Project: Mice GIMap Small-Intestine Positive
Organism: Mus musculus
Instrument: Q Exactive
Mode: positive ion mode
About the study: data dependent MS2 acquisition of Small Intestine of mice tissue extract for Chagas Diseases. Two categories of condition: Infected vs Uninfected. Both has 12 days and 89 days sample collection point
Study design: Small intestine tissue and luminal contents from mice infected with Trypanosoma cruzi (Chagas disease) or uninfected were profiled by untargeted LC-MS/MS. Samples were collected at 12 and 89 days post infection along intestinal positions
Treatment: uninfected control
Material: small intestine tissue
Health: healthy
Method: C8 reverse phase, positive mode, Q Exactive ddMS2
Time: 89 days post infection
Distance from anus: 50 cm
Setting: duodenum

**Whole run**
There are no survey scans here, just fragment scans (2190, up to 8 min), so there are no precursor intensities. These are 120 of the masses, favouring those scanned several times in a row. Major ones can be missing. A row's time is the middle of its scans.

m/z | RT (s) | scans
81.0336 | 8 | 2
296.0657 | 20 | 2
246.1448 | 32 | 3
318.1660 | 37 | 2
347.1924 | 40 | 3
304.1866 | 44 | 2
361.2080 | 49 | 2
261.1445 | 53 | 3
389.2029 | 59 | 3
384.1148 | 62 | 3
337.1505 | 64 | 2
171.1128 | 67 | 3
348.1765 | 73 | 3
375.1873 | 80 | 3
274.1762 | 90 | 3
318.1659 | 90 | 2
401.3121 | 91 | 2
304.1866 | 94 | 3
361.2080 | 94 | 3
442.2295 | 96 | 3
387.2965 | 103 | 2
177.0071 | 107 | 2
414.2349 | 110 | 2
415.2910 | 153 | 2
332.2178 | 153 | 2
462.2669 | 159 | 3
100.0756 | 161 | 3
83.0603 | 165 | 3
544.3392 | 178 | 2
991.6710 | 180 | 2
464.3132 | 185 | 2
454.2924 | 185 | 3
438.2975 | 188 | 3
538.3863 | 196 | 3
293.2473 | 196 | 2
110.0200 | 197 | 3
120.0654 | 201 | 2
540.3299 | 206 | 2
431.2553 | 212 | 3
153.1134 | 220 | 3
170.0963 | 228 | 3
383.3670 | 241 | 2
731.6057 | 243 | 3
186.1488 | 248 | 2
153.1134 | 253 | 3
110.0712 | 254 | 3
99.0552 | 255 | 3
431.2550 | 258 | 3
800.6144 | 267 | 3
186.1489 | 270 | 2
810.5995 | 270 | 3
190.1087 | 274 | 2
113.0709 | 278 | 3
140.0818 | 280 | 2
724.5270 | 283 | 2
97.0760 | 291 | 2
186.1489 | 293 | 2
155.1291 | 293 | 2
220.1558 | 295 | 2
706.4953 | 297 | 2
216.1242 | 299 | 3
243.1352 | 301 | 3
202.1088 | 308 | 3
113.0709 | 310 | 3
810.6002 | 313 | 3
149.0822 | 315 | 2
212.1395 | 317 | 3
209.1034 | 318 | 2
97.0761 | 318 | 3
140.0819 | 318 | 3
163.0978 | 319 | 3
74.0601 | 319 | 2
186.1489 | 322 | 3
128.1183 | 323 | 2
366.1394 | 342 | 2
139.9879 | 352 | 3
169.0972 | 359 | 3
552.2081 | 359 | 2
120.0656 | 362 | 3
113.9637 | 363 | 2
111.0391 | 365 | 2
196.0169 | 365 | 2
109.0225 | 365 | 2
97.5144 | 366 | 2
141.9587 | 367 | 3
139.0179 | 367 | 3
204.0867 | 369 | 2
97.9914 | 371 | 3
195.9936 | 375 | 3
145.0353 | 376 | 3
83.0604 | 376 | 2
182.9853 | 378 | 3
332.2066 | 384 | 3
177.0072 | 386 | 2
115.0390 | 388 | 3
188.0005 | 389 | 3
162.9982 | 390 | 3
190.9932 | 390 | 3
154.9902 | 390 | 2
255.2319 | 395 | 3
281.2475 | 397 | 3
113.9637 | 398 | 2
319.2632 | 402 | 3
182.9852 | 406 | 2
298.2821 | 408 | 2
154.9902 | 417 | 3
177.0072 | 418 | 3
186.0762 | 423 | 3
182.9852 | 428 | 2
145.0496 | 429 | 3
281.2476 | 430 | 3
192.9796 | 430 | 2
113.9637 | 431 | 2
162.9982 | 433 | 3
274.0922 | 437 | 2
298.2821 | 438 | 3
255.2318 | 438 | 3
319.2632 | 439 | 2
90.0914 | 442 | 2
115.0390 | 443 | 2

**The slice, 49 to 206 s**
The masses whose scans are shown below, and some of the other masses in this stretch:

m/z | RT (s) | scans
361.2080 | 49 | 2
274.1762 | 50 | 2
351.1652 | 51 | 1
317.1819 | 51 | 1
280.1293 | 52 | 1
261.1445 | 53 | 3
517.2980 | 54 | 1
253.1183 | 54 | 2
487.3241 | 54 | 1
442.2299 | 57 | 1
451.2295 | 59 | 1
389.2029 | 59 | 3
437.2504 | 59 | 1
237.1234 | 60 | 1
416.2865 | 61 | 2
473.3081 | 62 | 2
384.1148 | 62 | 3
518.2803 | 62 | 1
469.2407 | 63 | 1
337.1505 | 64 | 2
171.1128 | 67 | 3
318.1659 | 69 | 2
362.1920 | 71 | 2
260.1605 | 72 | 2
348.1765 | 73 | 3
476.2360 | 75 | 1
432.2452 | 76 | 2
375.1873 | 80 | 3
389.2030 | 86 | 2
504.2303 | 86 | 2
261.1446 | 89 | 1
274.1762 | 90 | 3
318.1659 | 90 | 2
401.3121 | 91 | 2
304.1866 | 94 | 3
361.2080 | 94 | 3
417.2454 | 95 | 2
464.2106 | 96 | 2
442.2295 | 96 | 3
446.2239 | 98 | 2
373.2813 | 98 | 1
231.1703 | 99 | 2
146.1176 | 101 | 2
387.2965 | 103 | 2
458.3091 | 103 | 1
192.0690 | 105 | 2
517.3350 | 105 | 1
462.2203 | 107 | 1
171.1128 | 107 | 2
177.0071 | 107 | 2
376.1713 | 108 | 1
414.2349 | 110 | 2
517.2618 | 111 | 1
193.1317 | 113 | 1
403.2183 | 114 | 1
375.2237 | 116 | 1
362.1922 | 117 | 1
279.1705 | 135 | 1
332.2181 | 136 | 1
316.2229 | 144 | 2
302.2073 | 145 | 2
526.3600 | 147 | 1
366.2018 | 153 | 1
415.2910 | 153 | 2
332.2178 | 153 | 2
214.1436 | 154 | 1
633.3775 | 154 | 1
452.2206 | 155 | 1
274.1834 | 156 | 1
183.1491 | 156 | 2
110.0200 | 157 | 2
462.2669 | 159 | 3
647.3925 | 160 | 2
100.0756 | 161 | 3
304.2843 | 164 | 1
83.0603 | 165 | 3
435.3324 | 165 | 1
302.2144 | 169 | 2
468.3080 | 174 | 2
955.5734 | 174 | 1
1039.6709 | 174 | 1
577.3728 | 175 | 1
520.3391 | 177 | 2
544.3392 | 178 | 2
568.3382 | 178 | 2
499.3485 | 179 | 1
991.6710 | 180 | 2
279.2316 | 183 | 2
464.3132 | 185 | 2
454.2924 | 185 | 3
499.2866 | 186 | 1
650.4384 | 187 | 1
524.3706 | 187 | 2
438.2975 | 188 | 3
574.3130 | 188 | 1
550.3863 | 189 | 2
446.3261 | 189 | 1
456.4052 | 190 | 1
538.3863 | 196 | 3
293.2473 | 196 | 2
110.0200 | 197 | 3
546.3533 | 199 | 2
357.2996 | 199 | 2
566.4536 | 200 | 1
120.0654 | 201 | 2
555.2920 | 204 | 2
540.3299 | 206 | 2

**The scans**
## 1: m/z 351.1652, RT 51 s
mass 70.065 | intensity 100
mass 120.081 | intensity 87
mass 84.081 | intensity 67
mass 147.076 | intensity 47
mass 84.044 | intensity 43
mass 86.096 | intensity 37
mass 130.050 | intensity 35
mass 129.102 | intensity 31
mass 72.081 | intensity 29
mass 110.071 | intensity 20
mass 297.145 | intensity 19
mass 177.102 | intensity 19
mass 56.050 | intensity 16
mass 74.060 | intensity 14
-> [M+H]+ of C16H22N4O5; a weak lead is Gly-Phe-Gln, NCC(=O)NC(Cc1ccccc1)C(=O)NC(CCC(N)=O)C(=O)O or something close to it.
Assigned peaks:
  56.050 C3H6N+
  70.065 C4H8N+
  72.081 C4H10N+
  74.060 C3H8NO+
  84.044 C4H6NO+
  84.081 C5H10N+
  86.096 C5H12N+
  110.071 C5H8N3+
  120.081 C8H10N+
  129.102 C6H13N2O+
  130.050 C5H8NO3+
  147.076 C5H11N2O3+
  177.102 C10H13N2O+
  297.145 C14H21N2O5+

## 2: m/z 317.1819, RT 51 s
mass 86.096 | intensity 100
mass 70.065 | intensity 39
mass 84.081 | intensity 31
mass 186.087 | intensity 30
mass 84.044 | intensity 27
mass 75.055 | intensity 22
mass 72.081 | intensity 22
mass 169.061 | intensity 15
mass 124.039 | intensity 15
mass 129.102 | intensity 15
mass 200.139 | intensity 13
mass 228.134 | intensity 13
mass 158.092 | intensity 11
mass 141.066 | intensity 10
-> Likely formula C13H24N4O5 ([M+H]+, ion C13H25N4O5+).
Assigned peaks:
  70.065 C4H8N+
  72.081 C4H10N+
  75.055 C2H7N2O+
  84.044 C4H6NO+
  84.081 C5H10N+
  86.096 C5H12N+
  124.039 C6H6NO2+
  129.102 C6H13N2O+
  141.066 C6H9N2O2+
  158.092 C6H12N3O2+
  169.061 C7H9N2O3+
  186.087 C7H12N3O3+
  200.139 C9H18N3O2+
  228.134 C10H18N3O3+
Chance of each structure for C13H24N4O5 [M+H]+:
  Gln-Gly-Ile, CCC(C)C(NC(=O)CNC(=O)C(N)CCC(N)=O)C(=O)O 9%
  Gln-Gly-Leu, CC(C)CC(NC(=O)CNC(=O)C(N)CCC(N)=O)C(=O)O 5%
  other 86%

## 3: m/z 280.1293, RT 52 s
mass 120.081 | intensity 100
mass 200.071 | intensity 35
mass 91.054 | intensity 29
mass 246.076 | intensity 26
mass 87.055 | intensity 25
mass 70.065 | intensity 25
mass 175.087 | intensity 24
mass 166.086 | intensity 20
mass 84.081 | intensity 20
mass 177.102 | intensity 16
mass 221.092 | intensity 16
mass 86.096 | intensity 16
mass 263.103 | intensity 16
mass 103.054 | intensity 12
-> Putatively asparaginyl-phenylalanine (C13H17N3O4, [M+H]+): NC(=O)CC(N)C(=O)NC(Cc1ccccc1)C(=O)O. Belongs to Carboxylic acids and derivatives.
Assigned peaks:
  70.065 C4H8N+
  84.081 C5H10N+
  86.096 C5H12N+
  87.055 C3H7N2O+
  91.054 C7H7+ benzyl/tropylium
  103.054 C8H7+
  120.081 C8H10N+ phenylalanine immonium
  166.086 C9H12NO2+
  175.087 C10H11N2O+
  177.102 C10H13N2O+
  200.071 C12H10NO2+
  221.092 C11H13N2O3+
  263.103 C13H15N2O4+

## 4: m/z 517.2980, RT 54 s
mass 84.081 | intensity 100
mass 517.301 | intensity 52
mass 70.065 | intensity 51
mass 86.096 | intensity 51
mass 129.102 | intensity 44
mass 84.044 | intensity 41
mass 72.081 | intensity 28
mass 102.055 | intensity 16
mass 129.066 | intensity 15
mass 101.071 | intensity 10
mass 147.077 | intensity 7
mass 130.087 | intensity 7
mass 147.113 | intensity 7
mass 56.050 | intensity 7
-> Small ions: 147.113 C6H15N2O2+, 147.077 C5H11N2O3+, 130.087 C6H12NO2+, 129.102 C6H13N2O+, 129.066 C5H9N2O2+, 102.055 C4H8NO2+, 101.071 C4H9N2O+, 86.096 C5H12N+, 84.081 C5H10N+, 84.044 C4H6NO+, 72.081 C4H10N+, 70.065 C4H8N+, 56.050 C3H6N+. Often a marker: 86.096 (leucine or isoleucine immonium), 84.081 (lysine or pipecolate immonium), 84.044 (glutamate or glutamine fragment); isomers are possible. Tentative formulas, best first: C22H41N6O8+ 0.10. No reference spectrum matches. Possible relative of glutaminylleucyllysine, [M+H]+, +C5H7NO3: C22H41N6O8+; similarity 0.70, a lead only.

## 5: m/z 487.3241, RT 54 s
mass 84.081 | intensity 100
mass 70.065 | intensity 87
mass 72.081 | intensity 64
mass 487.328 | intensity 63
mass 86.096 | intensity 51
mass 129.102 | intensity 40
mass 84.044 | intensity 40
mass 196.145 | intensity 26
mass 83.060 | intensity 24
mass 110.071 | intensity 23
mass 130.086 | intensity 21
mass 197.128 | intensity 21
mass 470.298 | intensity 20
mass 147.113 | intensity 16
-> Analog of glutaminylleucyllysine (CC(C)CC(NC(=O)C(N)CCC(N)=O)C(=O)NC(CCCCN)C(=O)O); mass difference +99.0684, +C5H9NO. 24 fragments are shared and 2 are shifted. Formula C22H42N6O6, [M+H]+. The link is tentative.
Assigned peaks:
  70.065 C4H8N+
  72.081 C4H10N+
  83.060 C4H7N2+
  84.044 C4H6NO+
  84.081 C5H10N+
  86.096 C5H12N+
  110.071 C5H8N3+
  129.102 C6H13N2O+
  130.086 C6H12NO2+
  147.113 C6H15N2O2+
  196.145 C10H18N3O+
  197.128 C10H17N2O2+
  470.298 C22H40N5O6+
  487.328 precursor

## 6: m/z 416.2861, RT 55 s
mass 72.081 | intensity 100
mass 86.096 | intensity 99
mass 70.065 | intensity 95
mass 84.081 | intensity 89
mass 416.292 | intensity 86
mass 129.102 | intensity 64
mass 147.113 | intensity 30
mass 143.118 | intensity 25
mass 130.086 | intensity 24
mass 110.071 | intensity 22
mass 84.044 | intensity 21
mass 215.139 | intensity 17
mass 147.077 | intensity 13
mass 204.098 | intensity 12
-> Small ions: 147.113 C6H15N2O2+, 147.077 C5H11N2O3+, 143.118 C7H15N2O+, 130.086 C6H12NO2+, 129.102 C6H13N2O+, 110.071 C5H8N3+, 86.096 C5H12N+, 84.081 C5H10N+, 84.044 C4H6NO+, 72.081 C4H10N+, 70.065 C4H8N+. Often a marker: 110.071 (histidine immonium), 86.096 (leucine or isoleucine immonium), 84.081 (lysine or pipecolate immonium); isomers are possible. Tentative formulas, best first: C19H38N5O5+ 0.31. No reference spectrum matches.

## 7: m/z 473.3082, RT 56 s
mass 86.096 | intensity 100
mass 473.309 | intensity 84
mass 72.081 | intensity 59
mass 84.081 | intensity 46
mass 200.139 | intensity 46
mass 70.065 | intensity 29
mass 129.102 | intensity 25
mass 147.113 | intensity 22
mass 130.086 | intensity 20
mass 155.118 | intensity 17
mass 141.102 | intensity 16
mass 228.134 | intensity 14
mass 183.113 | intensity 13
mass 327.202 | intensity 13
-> Likely formula C21H40N6O6 ([M+H]+, ion C21H41N6O6+). Class: Polypeptides.
Assigned peaks:
  70.065 C4H8N+
  72.081 C4H10N+
  84.081 C5H10N+
  86.096 C5H12N+
  129.102 C6H13N2O+
  130.086 C6H12NO2+
  141.102 C7H13N2O+
  147.113 C6H15N2O2+
  155.118 C8H15N2O+
  183.113 C9H15N2O2+
  200.139 C9H18N3O2+
  228.134 C10H18N3O3+
  327.202 C15H27N4O4+
  473.309 precursor
Chance of each structure for C21H40N6O6 [M+H]+:
  CC(C)CC(NC(=O)C(N)CC(N)=O)C(=O)NC(C(=O)NC(CCCCN)C(=O)O)C(C)C (in silico) 17%
  CCC(C)C(NC(=O)C(N)CC(N)=O)C(=O)NC(C(=O)NC(CCCCN)C(=O)O)C(C)C (in silico) 5%
  other 78%

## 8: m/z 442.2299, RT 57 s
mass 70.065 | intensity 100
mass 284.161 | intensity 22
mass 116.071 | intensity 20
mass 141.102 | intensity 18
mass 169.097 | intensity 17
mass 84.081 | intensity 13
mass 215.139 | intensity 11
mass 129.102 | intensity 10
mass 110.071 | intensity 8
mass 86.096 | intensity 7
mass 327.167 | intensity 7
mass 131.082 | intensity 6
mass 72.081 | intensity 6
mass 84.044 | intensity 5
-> Likely formula C19H31N5O7 ([M+H]+, ion C19H32N5O7+). Class: Polypeptides.
Assigned peaks:
  70.065 C4H8N+
  72.081 C4H10N+
  84.044 C4H6NO+
  84.081 C5H10N+
  86.096 C5H12N+
  110.071 C5H8N3+
  116.071 C5H10NO2+
  129.102 C6H13N2O+
  131.082 C5H11N2O2+
  141.102 C7H13N2O+
  169.097 C8H13N2O2+
  215.139 C10H19N2O3+
  284.161 C13H22N3O4+
  327.167 C14H23N4O5+
Chance of each structure for C19H31N5O7 [M+H]+:
  CC(NC(=O)C1CCCN1C(=O)C(C)NC(=O)C(N)CO)C(=O)N1CCCC1C(=O)O (in silico) 18%
  other 82%

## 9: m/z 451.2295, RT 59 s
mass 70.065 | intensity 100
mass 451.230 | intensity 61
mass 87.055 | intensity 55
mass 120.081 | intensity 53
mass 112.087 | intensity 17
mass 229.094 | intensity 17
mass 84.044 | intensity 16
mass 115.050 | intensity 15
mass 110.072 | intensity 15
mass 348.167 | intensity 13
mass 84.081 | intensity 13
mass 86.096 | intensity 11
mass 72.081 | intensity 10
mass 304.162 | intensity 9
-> Tentative composition C20H31N6O6+.
Assigned peaks:
  70.065 C4H8N+
  72.081 C4H10N+
  84.044 C4H6NO+
  84.081 C5H10N+
  86.096 C5H12N+
  87.055 C3H7N2O+
  110.072 C5H8N3+
  112.087 C5H10N3+
  115.050 C4H7N2O2+
  120.081 C8H10N+
  229.094 C8H13N4O4+
  304.162 C11H22N5O5+
  348.167 C16H22N5O4+
  451.230 precursor
Chance of each structure for C20H30N6O6 [M+H]+:
  Arg-Phe-Glu, NC(N)=NCCCC(N)C(=O)NC(Cc1ccccc1)C(=O)NC(CCC(=O)O)C(=O)O 7%
  Glu-Phe-Arg, NC(N)=NCCCC(NC(=O)C(Cc1ccccc1)NC(=O)C(N)CCC(=O)O)C(=O)O 4%
  Arg-Glu-Phe, NC(N)=NCCCC(N)C(=O)NC(CCC(=O)O)C(=O)NC(Cc1ccccc1)C(=O)O 3%
  other 86%

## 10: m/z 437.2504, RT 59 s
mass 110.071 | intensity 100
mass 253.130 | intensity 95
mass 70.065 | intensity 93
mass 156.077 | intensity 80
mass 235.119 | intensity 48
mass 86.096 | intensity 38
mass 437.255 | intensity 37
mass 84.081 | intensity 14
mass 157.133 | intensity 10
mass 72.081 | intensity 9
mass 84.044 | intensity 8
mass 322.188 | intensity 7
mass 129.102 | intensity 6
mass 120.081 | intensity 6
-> Likely formula C20H32N6O5 ([M+H]+, ion C20H33N6O5+). Class: Polypeptides.
Assigned peaks:
  70.065 C4H8N+
  72.081 C4H10N+
  84.044 C4H6NO+
  84.081 C5H10N+
  86.096 C5H12N+
  110.071 C5H8N3+
  120.081 C8H10N+
  129.102 C6H13N2O+
  156.077 C6H10N3O2+
  157.133 C8H17N2O+
  235.119 C11H15N4O2+
  253.130 C11H17N4O3+
  322.188 C15H24N5O3+
  437.255 precursor
Chance of each structure for C20H32N6O5 [M+H]+:
  CCC(C)C(NC(=O)C(C)N)C(=O)N1CCCC1C(=O)NC(Cc1cnc[nH]1)C(=O)O (in silico) 8%
  CC(C)CC(NC(=O)C(C)N)C(=O)N1CCCC1C(=O)NC(Cc1cnc[nH]1)C(=O)O (in silico) 7%
  other 85%

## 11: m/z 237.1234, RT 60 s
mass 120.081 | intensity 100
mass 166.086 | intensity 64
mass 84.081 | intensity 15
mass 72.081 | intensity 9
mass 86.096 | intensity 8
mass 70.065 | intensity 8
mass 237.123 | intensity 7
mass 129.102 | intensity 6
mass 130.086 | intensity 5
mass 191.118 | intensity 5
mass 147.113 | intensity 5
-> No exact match. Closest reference: Glycyl-L-phenylalanine, NCC(=O)NC(Cc1ccccc1)C(=O)O ([M+H]+ 223.1077), shifted by +14.0157 (+CH2). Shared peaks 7, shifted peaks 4. That gives C12H16N2O3 ([M+H]+). Treat the relationship as a lead only.
Assigned peaks:
  70.065 C4H8N+
  72.081 C4H10N+
  84.081 C5H10N+
  86.096 C5H12N+
  120.081 C8H10N+
  129.102 C6H13N2O+
  166.086 C9H12NO2+
  191.118 C11H15N2O+
  237.123 precursor

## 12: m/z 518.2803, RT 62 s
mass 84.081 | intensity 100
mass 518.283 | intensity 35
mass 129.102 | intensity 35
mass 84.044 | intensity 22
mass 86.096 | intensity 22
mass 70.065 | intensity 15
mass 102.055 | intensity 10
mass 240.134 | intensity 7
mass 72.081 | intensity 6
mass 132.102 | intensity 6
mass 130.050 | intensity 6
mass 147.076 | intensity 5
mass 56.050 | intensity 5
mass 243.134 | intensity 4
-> Ion formula C22H40N5O9+; adduct and structure open.
Assigned peaks:
  56.050 C3H6N+
  70.065 C4H8N+
  72.081 C4H10N+
  84.044 C4H6NO+
  84.081 C5H10N+
  86.096 C5H12N+
  102.055 C4H8NO2+
  129.102 C6H13N2O+
  130.050 C5H8NO3+
  132.102 C6H14NO2+
  147.076 C5H11N2O3+
  240.134 C11H18N3O3+
  243.134 C11H19N2O4+
  518.283 precursor

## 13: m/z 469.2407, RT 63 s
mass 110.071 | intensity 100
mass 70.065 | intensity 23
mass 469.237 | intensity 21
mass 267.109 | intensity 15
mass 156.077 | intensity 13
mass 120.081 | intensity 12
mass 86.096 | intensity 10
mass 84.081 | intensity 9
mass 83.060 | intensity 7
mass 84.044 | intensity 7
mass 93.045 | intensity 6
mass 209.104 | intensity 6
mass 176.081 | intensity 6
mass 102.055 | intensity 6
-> Likely formula C20H32N6O7 ([M+H]+, ion C20H33N6O7+). Class: Polypeptides.
Assigned peaks:
  70.065 C4H8N+
  83.060 C4H7N2+
  84.044 C4H6NO+
  84.081 C5H10N+
  86.096 C5H12N+
  93.045 C5H5N2+
  102.055 C4H8NO2+
  110.071 C5H8N3+
  120.081 C8H10N+
  156.077 C6H10N3O2+
  176.081 C9H10N3O+
  209.104 C9H13N4O2+
  267.109 C11H15N4O4+
  469.237 precursor
Chance of each structure for C20H32N6O7 [M+H]+:
  CC(C)CC(NC(=O)C(C)NC(=O)C(CCC(=O)O)NC(=O)C(N)Cc1cnc[nH]1)C(=O)O (in silico) 11%
  CCC(C)C(NC(=O)C(C)NC(=O)C(CCC(=O)O)NC(=O)C(N)Cc1cnc[nH]1)C(=O)O (in silico) 7%
  other 82%

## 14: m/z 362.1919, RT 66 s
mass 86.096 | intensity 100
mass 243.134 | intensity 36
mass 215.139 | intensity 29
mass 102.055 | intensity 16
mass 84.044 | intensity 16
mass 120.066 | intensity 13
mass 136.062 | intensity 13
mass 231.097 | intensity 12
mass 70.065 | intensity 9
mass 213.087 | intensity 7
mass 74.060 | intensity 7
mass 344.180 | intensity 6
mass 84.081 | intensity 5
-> Likely formula C15H27N3O7 ([M+H]+, ion C15H28N3O7+). Class: Polypeptides.
Assigned peaks:
  70.065 C4H8N+
  74.060 C3H8NO+
  84.044 C4H6NO+
  84.081 C5H10N+
  86.096 C5H12N+
  102.055 C4H8NO2+
  120.066 C4H10NO3+
  213.087 C9H13N2O4+
  215.139 C10H19N2O3+
  231.097 C9H15N2O5+
  243.134 C11H19N2O4+
  344.180 C15H26N3O6+
Chance of each structure for C15H27N3O7 [M+H]+:
  Ile-Glu-Thr, CCC(C)C(N)C(=O)NC(CCC(=O)O)C(=O)NC(C(=O)O)C(C)O 25%
  Leu-Glu-Thr, CC(C)CC(N)C(=O)NC(CCC(=O)O)C(=O)NC(C(=O)O)C(C)O 5%
  other 70%

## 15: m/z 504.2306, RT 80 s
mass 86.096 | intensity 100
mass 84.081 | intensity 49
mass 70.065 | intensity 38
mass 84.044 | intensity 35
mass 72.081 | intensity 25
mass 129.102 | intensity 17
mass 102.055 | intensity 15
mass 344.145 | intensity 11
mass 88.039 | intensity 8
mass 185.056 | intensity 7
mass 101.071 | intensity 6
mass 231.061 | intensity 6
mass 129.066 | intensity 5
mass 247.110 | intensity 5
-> Likely formula C20H33N5O10 ([M+H]+, ion C20H34N5O10+).
Assigned peaks:
  70.065 C4H8N+
  72.081 C4H10N+
  84.044 C4H6NO+
  84.081 C5H10N+
  86.096 C5H12N+
  88.039 C3H6NO2+
  101.071 C4H9N2O+
  102.055 C4H8NO2+
  129.066 C5H9N2O2+
  129.102 C6H13N2O+
  185.056 C7H9N2O4+
  231.061 C8H11N2O6+
  344.145 C14H22N3O7+

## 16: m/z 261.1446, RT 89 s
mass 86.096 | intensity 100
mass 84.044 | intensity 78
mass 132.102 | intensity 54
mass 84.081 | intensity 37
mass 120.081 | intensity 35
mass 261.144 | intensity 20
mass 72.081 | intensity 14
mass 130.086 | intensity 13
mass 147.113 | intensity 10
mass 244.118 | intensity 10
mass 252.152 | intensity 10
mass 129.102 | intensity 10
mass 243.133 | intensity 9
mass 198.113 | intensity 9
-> [M+H]+ of C11H20N2O5; a weak lead is gamma-Glutamylleucine, CC(C)CC(NC(=O)CCC(N)C(=O)O)C(=O)O or something close to it. Class: Carboxylic acids and derivatives.
Assigned peaks:
  72.081 C4H10N+
  84.044 C4H6NO+
  84.081 C5H10N+
  86.096 C5H12N+
  120.081 C8H10N+
  129.102 C6H13N2O+
  130.086 C6H12NO2+
  132.102 C6H14NO2+
  147.113 C6H15N2O2+
  198.113 C10H16NO3+
  243.133 C11H19N2O4+
  244.118 C11H18NO5+
  261.144 precursor

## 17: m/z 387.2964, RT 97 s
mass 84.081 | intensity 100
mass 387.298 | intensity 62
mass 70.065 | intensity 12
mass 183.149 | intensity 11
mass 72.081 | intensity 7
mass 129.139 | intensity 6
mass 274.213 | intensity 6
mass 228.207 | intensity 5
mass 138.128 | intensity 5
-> Likely formula C19H38N4O4 ([M+H]+, ion C19H39N4O4+). Class: Carboxylic acids and derivatives.
Assigned peaks:
  70.065 C4H8N+
  72.081 C4H10N+
  84.081 C5H10N+
  129.139 C7H17N2+
  138.128 C9H16N+
  183.149 C10H19N2O+
  228.207 C12H26N3O+
  274.213 C13H28N3O3+
  387.298 precursor

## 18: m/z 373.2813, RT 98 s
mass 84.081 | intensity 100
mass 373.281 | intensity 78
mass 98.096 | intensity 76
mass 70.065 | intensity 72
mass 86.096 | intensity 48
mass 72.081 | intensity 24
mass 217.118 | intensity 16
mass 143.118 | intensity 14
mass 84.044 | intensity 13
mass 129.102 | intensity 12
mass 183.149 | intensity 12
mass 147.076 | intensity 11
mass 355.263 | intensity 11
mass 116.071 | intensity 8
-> Likely formula C18H36N4O4 ([M+H]+, ion C18H37N4O4+).
Assigned peaks:
  70.065 C4H8N+
  72.081 C4H10N+
  84.044 C4H6NO+
  84.081 C5H10N+
  86.096 C5H12N+
  98.096 C6H12N+
  116.071 C5H10NO2+
  129.102 C6H13N2O+
  143.118 C7H15N2O+
  147.076 C5H11N2O3+
  183.149 C10H19N2O+
  217.118 C9H17N2O4+
  373.281 precursor

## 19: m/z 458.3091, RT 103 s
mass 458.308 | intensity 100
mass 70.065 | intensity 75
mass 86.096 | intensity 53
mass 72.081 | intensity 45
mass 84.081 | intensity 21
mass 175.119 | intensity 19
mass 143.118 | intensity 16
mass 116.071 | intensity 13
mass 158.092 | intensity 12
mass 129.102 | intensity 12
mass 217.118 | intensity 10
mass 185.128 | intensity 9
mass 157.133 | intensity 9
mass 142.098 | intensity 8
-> Likely formula C20H39N7O5 ([M+H]+, ion C20H40N7O5+). Class: Polypeptides.
Assigned peaks:
  70.065 C4H8N+
  72.081 C4H10N+
  84.081 C5H10N+
  86.096 C5H12N+
  116.071 C5H10NO2+
  129.102 C6H13N2O+
  142.098 C6H12N3O+
  143.118 C7H15N2O+
  157.133 C8H17N2O+
  158.092 C6H12N3O2+
  175.119 C6H15N4O2+
  185.128 C9H17N2O2+
  217.118 C9H17N2O4+
  458.308 precursor

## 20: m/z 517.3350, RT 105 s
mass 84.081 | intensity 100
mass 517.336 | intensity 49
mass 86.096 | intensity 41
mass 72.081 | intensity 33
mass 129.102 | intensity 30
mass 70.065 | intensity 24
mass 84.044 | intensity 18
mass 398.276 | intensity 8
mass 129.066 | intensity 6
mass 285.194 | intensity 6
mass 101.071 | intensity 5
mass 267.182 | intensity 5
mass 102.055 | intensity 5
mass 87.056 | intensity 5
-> Likely formula C23H44N6O7 ([M+H]+, ion C23H45N6O7+).
Assigned peaks:
  70.065 C4H8N+
  72.081 C4H10N+
  84.044 C4H6NO+
  84.081 C5H10N+
  86.096 C5H12N+
  87.056 C3H7N2O+
  101.071 C4H9N2O+
  102.055 C4H8NO2+
  129.066 C5H9N2O2+
  129.102 C6H13N2O+
  267.182 C13H23N4O2+
  398.276 C19H36N5O4+
  517.336 precursor

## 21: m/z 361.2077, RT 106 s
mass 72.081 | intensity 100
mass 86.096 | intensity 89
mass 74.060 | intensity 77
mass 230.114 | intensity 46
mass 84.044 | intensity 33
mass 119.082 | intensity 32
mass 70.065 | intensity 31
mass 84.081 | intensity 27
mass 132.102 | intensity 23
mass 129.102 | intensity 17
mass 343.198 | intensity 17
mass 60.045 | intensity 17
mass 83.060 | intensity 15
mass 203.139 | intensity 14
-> Likely formula C15H28N4O6 ([M+H]+, ion C15H29N4O6+).
Assigned peaks:
  60.045 C2H6NO+
  70.065 C4H8N+
  72.081 C4H10N+
  74.060 C3H8NO+
  83.060 C4H7N2+
  84.044 C4H6NO+
  84.081 C5H10N+
  86.096 C5H12N+
  119.082 C4H11N2O2+
  129.102 C6H13N2O+
  132.102 C6H14NO2+
  203.139 C9H19N2O3+
  230.114 C9H16N3O4+
  343.198 C15H27N4O5+

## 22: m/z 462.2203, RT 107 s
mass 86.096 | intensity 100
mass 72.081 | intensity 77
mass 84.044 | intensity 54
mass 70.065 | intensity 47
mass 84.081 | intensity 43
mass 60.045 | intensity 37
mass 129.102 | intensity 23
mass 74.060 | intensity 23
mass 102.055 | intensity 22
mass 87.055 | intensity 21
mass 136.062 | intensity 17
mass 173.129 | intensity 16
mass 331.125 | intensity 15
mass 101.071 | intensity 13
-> Likely formula C18H31N5O9 ([M+H]+, ion C18H32N5O9+). Class: Polypeptides.
Assigned peaks:
  60.045 C2H6NO+
  70.065 C4H8N+
  72.081 C4H10N+
  74.060 C3H8NO+
  84.044 C4H6NO+
  84.081 C5H10N+
  86.096 C5H12N+
  87.055 C3H7N2O+
  101.071 C4H9N2O+
  102.055 C4H8NO2+
  129.102 C6H13N2O+
  136.062 C5H6N5+
  173.129 C8H17N2O2+
  331.125 C12H19N4O7+

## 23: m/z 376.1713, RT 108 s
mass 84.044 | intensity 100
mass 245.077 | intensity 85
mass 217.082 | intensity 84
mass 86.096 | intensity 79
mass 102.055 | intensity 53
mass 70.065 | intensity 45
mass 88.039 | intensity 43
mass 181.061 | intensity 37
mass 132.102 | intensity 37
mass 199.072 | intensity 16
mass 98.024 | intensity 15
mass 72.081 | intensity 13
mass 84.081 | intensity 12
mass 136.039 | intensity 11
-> Likely formula C15H25N3O8 ([M+H]+, ion C15H26N3O8+).
Assigned peaks:
  70.065 C4H8N+
  72.081 C4H10N+
  84.044 C4H6NO+
  84.081 C5H10N+
  86.096 C5H12N+
  88.039 C3H6NO2+
  98.024 C4H4NO2+
  102.055 C4H8NO2+
  132.102 C6H14NO2+
  136.039 C7H6NO2+
  181.061 C8H9N2O3+
  199.072 C8H11N2O4+
  217.082 C8H13N2O5+
  245.077 C9H13N2O6+
Chance of each structure for C15H25N3O8 [M+H]+:
  Asp-Glu-Leu, CC(C)CC(NC(=O)C(CCC(=O)O)NC(=O)C(N)CC(=O)O)C(=O)O 10%
  Asp-Glu-Ile, CCC(C)C(NC(=O)C(CCC(=O)O)NC(=O)C(N)CC(=O)O)C(=O)O 7%
  Glu-Asp-Ile, CCC(C)C(NC(=O)C(CC(=O)O)NC(=O)C(N)CCC(=O)O)C(=O)O 4%
  other 79%

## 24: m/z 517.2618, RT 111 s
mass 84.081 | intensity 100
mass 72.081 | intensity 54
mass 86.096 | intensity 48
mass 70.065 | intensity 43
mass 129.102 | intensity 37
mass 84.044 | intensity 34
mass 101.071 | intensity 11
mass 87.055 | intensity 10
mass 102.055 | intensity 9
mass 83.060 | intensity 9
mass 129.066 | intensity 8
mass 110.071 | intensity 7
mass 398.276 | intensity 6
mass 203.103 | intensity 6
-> Tentative composition C21H37N6O9+.
Assigned peaks:
  70.065 C4H8N+
  72.081 C4H10N+
  83.060 C4H7N2+
  84.044 C4H6NO+
  84.081 C5H10N+
  86.096 C5H12N+
  87.055 C3H7N2O+
  101.071 C4H9N2O+
  102.055 C4H8NO2+
  110.071 C5H8N3+
  129.066 C5H9N2O2+
  129.102 C6H13N2O+
  398.276 C19H36N5O4+

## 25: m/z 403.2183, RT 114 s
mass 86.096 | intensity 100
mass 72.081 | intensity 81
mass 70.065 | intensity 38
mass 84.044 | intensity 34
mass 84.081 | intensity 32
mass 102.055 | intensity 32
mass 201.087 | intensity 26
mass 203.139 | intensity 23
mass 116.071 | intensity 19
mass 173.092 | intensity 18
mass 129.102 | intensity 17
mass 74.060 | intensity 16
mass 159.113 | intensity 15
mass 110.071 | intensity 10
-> Likely formula C17H30N4O7 ([M+H]+, ion C17H31N4O7+). Class: Polypeptides.
Assigned peaks:
  70.065 C4H8N+
  72.081 C4H10N+
  74.060 C3H8NO+
  84.044 C4H6NO+
  84.081 C5H10N+
  86.096 C5H12N+
  102.055 C4H8NO2+
  110.071 C5H8N3+
  116.071 C5H10NO2+
  129.102 C6H13N2O+
  159.113 C7H15N2O2+
  173.092 C7H13N2O3+
  201.087 C8H13N2O4+
  203.139 C9H19N2O3+

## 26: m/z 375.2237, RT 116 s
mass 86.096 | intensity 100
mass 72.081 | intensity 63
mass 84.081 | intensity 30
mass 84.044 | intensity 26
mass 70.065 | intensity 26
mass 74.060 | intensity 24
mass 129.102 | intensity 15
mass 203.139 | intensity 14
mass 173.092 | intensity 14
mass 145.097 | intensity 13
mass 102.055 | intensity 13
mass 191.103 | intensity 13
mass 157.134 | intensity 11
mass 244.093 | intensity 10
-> Likely formula C16H30N4O6 ([M+H]+, ion C16H31N4O6+).
Assigned peaks:
  70.065 C4H8N+
  72.081 C4H10N+
  74.060 C3H8NO+
  84.044 C4H6NO+
  84.081 C5H10N+
  86.096 C5H12N+
  102.055 C4H8NO2+
  129.102 C6H13N2O+
  145.097 C6H13N2O2+
  157.134 C8H17N2O+
  173.092 C7H13N2O3+
  191.103 C7H15N2O4+
  203.139 C9H19N2O3+
  244.093 C9H14N3O5+

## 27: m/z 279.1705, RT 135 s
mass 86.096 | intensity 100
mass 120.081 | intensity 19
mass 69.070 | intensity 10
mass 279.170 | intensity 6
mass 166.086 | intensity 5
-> [M+H]+ of C15H22N2O3; a weak lead is H-Leu-Phe-OH, CC(C)CC(N)C(=O)NC(Cc1ccccc1)C(=O)O or something close to it. Class: Carboxylic acids and derivatives.
Assigned peaks:
  69.070 C5H9+
  86.096 C5H12N+
  120.081 C8H10N+
  166.086 C9H12NO2+
  279.170 precursor

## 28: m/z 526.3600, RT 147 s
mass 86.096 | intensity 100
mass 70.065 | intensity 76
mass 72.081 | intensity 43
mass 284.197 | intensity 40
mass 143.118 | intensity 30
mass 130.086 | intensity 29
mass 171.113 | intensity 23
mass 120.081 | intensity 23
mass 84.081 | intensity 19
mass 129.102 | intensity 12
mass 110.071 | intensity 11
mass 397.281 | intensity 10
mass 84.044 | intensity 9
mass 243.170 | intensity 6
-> Likely formula C26H47N5O6 ([M+H]+, ion C26H48N5O6+).
Assigned peaks:
  70.065 C4H8N+
  72.081 C4H10N+
  84.044 C4H6NO+
  84.081 C5H10N+
  86.096 C5H12N+
  110.071 C5H8N3+
  120.081 C8H10N+
  129.102 C6H13N2O+
  130.086 C6H12NO2+
  143.118 C7H15N2O+
  171.113 C8H15N2O2+
  243.170 C12H23N2O3+
  284.197 C14H26N3O3+
  397.281 C20H37N4O4+

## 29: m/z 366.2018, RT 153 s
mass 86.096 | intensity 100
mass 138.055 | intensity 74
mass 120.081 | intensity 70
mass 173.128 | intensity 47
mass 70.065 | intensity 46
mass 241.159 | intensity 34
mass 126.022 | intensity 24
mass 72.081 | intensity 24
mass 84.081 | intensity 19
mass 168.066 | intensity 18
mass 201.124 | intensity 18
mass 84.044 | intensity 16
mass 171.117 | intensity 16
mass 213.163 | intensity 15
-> Likely formula C18H27N3O5 ([M+H]+, ion C18H28N3O5+). Class: Polypeptides.
Assigned peaks:
  70.065 C4H8N+
  72.081 C4H10N+
  84.044 C4H6NO+
  84.081 C5H10N+
  86.096 C5H12N+
  120.081 C8H10N+
  138.055 C7H8NO2+
  168.066 C8H10NO3+
  171.117 C13H15+
  173.128 C8H17N2O2+
  201.124 C9H17N2O3+
  213.163 C16H21+
  241.159 C17H21O+
Chance of each structure for C18H27N3O5 [M+H]+:
  Leu-Ser-Phe, CC(C)CC(N)C(=O)NC(CO)C(=O)NC(Cc1ccccc1)C(=O)O 8%
  Ser-Leu-Phe, CC(C)CC(NC(=O)C(N)CO)C(=O)NC(Cc1ccccc1)C(=O)O 3%
  other 89%

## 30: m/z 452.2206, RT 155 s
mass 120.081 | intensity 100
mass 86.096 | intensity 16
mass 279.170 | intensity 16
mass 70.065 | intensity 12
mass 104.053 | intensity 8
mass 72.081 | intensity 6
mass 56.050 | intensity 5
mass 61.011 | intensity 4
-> Small ions: 120.081 C8H10N+, 86.096 C5H12N+, 72.081 C4H10N+, 70.065 C4H8N+, 56.050 C3H6N+. Often a marker: 120.081 (phenylalanine immonium); isomers are possible. Tentative formulas, best first: C22H34N3O5S+ 0.43. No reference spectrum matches. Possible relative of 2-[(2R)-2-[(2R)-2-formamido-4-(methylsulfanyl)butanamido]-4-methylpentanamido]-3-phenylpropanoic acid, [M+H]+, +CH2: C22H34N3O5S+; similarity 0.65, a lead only.

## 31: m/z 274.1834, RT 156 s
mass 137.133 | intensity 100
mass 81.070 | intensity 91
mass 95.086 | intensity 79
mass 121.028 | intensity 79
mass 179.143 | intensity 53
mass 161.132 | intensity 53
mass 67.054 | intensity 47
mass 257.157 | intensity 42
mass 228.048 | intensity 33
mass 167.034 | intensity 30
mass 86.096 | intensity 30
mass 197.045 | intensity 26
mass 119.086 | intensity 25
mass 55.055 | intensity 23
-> Ion formula C14H28NO2S+; adduct and structure open. This scan alone may not settle the call.
Assigned peaks:
  55.055 C4H7+
  67.054 C5H7+
  81.070 C6H9+
  86.096 C5H12N+
  95.086 C7H11+
  119.086 C9H11+
  137.133 C10H17+
  161.132 C12H17+
  179.143 C12H19O+
  257.157 C14H25O2S+

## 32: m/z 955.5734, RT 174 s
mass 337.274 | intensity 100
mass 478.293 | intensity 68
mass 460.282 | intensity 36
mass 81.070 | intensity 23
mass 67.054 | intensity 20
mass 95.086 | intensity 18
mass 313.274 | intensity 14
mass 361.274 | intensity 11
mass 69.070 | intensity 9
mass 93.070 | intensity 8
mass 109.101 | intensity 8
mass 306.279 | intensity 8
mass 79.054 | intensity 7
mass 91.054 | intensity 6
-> Tentative composition C46H89N2O14P2+. Class: Glycerophospholipids.
Assigned peaks:
  67.054 C5H7+
  69.070 C5H9+
  79.054 C6H7+
  81.070 C6H9+
  91.054 C7H7+
  93.070 C7H9+
  95.086 C7H11+
  109.101 C8H13+
  306.279 C20H36NO+
  313.274 C19H37O3+
  337.274 C21H37O3+
  361.274 C23H37O3+
  460.282 C23H43NO6P+
  478.293 C23H45NO7P+

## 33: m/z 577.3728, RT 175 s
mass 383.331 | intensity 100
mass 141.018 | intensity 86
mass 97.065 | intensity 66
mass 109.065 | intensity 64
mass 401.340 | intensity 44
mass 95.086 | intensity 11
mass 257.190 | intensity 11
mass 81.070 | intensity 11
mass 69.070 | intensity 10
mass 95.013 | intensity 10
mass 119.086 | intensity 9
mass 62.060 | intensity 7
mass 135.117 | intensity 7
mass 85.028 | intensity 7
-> Likely formula C33H52O8 ([M+H]+, ion C33H53O8+). Class: Steroids and steroid derivatives.
Assigned peaks:
  69.070 C5H9+
  81.070 C6H9+
  85.028 C4H5O2+
  95.013 C5H3O2+
  95.086 C7H11+
  97.065 C6H9O+
  109.065 C7H9O+
  119.086 C9H11+
  135.117 C10H15+
  141.018 C6H5O4+
  257.190 C18H25O+
  383.331 C27H43O+
  401.340 C27H45O2+
Chance of each structure for C33H52O8 [M+H]+:
  CC(C)CCCC(C)C1C(OC2OC(C(=O)O)C(O)C(O)C2O)CC2C3CCC4=CC(=O)CCC4(C)C3CCC21C (in silico) 5%
  CC(CCCC(C)C1CCC2C3CCC4=CC(=O)CCC4(C)C3CCC12C)COC1OC(C(=O)O)C(O)C(O)C1O (in silico) 3%
  CC(C)CCC(OC1OC(C(=O)O)C(O)C(O)C1O)C(C)C1CCC2C3CCC4=CC(=O)CCC4(C)C3CCC12C (in silico) 3%
  other 89%

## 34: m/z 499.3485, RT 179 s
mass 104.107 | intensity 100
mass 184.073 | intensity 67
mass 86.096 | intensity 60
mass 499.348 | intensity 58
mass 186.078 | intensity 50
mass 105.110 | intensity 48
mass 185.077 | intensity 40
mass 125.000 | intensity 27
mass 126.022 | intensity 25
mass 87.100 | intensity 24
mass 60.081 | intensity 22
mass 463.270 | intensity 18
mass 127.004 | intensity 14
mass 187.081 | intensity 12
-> Small ions: 104.107 C5H14NO+, 86.096 C5H12N+, 60.081 C3H10N+. Often a marker: 104.107 (choline); isomers are possible. No formula scored well. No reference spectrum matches.

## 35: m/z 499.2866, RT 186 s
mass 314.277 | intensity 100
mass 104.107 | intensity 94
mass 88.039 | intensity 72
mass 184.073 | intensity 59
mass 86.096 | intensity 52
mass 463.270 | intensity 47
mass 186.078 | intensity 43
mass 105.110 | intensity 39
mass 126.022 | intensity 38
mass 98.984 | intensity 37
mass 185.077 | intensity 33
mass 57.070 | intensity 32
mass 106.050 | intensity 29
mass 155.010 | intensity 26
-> Small ions: 106.050 C3H8NO3+, 104.107 C5H14NO+, 88.039 C3H6NO2+, 86.096 C5H12N+, 57.070 C4H9+. Often a marker: 104.107 (choline); isomers are possible. No formula scored well. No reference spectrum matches.

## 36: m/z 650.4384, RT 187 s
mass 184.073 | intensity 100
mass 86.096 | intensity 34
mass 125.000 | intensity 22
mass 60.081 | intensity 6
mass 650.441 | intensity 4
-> Likely the lipid PC 25:1;O (C33H65NO9P, [M]+).
Assigned peaks:
  60.081 C3H10N+
  86.096 C5H12N+
  125.000 C2H6O4P+
  184.073 C5H15NO4P+
  650.441 precursor

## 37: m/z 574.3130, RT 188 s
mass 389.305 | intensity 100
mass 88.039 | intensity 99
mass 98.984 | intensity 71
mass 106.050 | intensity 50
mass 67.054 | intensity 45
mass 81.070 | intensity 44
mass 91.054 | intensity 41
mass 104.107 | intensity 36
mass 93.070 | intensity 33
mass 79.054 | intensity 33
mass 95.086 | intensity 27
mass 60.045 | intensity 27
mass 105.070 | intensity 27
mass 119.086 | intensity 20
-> A weak lead: LPS 22:4, C28H48NO9P, [M+H]+.
Assigned peaks:
  60.045 C2H6NO+
  67.054 C5H7+
  79.054 C6H7+
  81.070 C6H9+
  88.039 C3H6NO2+
  91.054 C7H7+
  93.070 C7H9+
  95.086 C7H11+
  98.984 H4O4P+
  104.107 C5H14NO+
  105.070 C8H9+
  106.050 C3H8NO3+
  119.086 C9H11+
  389.305 C25H41O3+

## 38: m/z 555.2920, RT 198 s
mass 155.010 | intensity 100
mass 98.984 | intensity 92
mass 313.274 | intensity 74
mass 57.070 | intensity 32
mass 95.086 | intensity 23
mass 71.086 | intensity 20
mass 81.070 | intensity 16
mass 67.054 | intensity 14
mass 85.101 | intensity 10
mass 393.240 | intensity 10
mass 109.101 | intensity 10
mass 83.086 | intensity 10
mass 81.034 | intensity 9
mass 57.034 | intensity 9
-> Likely the lipid LPI 16:0 (C25H49O12P, [M+H-H2O]+).
Assigned peaks:
  57.034 C3H5O+
  57.070 C4H9+
  67.054 C5H7+
  71.086 C5H11+
  81.034 C5H5O+
  81.070 C6H9+
  83.086 C6H11+
  85.101 C6H13+
  95.086 C7H11+
  98.984 H4O4P+
  109.101 C8H13+
  155.010 C3H8O5P+
  313.274 C19H37O3+
  393.240 C19H38O6P+

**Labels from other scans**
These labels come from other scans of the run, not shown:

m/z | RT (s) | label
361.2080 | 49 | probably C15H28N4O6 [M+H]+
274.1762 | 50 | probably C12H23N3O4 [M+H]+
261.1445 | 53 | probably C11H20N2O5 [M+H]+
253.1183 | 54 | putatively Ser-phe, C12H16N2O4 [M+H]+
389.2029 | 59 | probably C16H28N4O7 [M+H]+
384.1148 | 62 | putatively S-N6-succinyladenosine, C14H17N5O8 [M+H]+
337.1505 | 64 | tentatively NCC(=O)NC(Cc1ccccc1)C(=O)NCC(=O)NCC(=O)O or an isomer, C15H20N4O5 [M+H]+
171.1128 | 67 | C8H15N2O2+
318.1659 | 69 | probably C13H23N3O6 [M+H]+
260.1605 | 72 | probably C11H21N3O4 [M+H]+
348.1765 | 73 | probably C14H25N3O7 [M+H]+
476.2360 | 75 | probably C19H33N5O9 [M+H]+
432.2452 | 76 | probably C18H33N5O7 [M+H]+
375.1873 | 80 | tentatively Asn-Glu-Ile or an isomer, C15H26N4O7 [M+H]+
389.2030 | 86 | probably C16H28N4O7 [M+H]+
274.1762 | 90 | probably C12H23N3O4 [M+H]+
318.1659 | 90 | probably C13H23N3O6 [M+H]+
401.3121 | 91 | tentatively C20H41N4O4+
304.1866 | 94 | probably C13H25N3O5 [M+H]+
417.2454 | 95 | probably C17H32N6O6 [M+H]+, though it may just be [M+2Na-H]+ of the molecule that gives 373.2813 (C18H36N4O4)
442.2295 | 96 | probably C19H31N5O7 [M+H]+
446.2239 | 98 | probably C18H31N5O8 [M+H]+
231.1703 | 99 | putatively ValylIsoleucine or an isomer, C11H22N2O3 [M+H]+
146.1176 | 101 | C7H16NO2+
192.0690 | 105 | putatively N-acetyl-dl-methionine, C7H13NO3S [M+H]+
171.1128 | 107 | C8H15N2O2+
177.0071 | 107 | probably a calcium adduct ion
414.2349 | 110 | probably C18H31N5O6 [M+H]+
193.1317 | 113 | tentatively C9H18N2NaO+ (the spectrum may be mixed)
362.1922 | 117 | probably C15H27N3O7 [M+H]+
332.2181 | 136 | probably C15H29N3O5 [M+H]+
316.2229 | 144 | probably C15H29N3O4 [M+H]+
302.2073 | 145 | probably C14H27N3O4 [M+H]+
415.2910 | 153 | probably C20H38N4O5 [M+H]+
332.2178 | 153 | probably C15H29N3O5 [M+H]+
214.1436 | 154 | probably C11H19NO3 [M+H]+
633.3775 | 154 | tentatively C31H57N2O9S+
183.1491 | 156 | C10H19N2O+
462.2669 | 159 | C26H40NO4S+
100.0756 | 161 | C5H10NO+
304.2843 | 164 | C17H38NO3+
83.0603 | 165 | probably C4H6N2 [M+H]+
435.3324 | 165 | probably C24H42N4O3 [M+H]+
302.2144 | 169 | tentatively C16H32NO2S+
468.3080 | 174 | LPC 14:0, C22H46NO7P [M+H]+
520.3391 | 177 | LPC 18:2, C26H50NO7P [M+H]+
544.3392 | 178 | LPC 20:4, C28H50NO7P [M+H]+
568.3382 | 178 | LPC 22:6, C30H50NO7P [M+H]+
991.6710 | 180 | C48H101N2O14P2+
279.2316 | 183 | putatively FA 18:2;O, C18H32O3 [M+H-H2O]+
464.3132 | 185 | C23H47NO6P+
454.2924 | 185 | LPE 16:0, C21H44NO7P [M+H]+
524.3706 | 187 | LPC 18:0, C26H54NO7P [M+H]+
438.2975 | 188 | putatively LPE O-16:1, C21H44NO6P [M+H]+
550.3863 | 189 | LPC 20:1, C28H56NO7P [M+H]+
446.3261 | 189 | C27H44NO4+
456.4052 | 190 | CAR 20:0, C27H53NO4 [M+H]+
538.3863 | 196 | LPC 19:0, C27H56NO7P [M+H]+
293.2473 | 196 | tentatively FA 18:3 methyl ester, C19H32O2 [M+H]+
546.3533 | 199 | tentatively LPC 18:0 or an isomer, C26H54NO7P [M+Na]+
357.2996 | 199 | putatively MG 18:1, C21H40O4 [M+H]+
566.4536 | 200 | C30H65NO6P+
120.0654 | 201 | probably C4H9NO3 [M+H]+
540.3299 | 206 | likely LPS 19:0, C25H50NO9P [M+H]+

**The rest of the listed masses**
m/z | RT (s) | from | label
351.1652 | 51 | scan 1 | tentatively Gly-Phe-Gln or an isomer, C16H22N4O5 [M+H]+
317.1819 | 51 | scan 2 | probably C13H24N4O5 [M+H]+
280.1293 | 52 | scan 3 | putatively asparaginyl-phenylalanine, C13H17N3O4 [M+H]+
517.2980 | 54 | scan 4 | unassigned
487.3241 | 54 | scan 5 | probably C22H42N6O6 [M+H]+
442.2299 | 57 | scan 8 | probably C19H31N5O7 [M+H]+
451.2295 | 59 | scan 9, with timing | probably [M+H-H2O]+ of the molecule that gives 469.2407 (C20H32N6O7)
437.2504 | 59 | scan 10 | probably C20H32N6O5 [M+H]+
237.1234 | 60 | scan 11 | probably C12H16N2O3 [M+H]+
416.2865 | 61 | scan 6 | unassigned
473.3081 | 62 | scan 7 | probably C21H40N6O6 [M+H]+
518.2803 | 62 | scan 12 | C22H40N5O9+
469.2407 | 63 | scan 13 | probably C20H32N6O7 [M+H]+
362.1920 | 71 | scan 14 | probably C15H27N3O7 [M+H]+
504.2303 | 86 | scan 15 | probably C20H33N5O10 [M+H]+
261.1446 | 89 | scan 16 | tentatively gamma-Glutamylleucine or an isomer, C11H20N2O5 [M+H]+
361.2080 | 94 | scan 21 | probably C15H28N4O6 [M+H]+
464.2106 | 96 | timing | probably [M+Na]+ of the molecule that gives 442.2295 (C19H31N5O7)
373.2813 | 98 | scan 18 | probably C18H36N4O4 [M+H]+
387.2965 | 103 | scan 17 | probably C19H38N4O4 [M+H]+
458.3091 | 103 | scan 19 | probably C20H39N7O5 [M+H]+
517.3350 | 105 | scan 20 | probably C23H44N6O7 [M+H]+
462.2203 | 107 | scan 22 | probably C18H31N5O9 [M+H]+
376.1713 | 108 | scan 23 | probably C15H25N3O8 [M+H]+
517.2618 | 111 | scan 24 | tentatively C21H37N6O9+
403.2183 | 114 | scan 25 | probably C17H30N4O7 [M+H]+
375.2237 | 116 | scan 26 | probably C16H30N4O6 [M+H]+
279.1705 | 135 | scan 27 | tentatively H-Leu-Phe-OH or an isomer, C15H22N2O3 [M+H]+
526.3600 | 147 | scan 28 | probably C26H47N5O6 [M+H]+
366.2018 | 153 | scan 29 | probably C18H27N3O5 [M+H]+
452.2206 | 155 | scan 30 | unassigned
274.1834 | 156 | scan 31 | probably C14H28NO2S+
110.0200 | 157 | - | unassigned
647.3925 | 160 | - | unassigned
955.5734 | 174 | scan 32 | tentatively C46H89N2O14P2+
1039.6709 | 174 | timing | probably [2M+H]+ of the molecule that gives 520.3391 (LPC 18:2)
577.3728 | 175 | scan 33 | probably C33H52O8 [M+H]+
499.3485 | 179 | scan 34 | unassigned
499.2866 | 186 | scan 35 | unassigned
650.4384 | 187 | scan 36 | likely PC 25:1;O, C33H65NO9P [M]+
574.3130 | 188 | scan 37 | tentatively LPS 22:4, C28H48NO9P [M+H]+
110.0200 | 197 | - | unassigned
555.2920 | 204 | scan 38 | likely LPI 16:0, C25H49O12P [M+H-H2O]+

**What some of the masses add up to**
- At 63 s, 2 masses probably come from one molecule, C20H32N6O7: 469.2407 [M+H]+ and 451.2295 [M+H-H2O]+.
- At 96 s, 2 masses probably come from one molecule, C19H31N5O7: 442.2295 [M+H]+ and 464.2106 [M+Na]+.
- At 177 s, 2 masses probably come from one molecule, LPC 18:2 (C26H50NO7P): 520.3391 [M+H]+ and 1039.6709 [2M+H]+.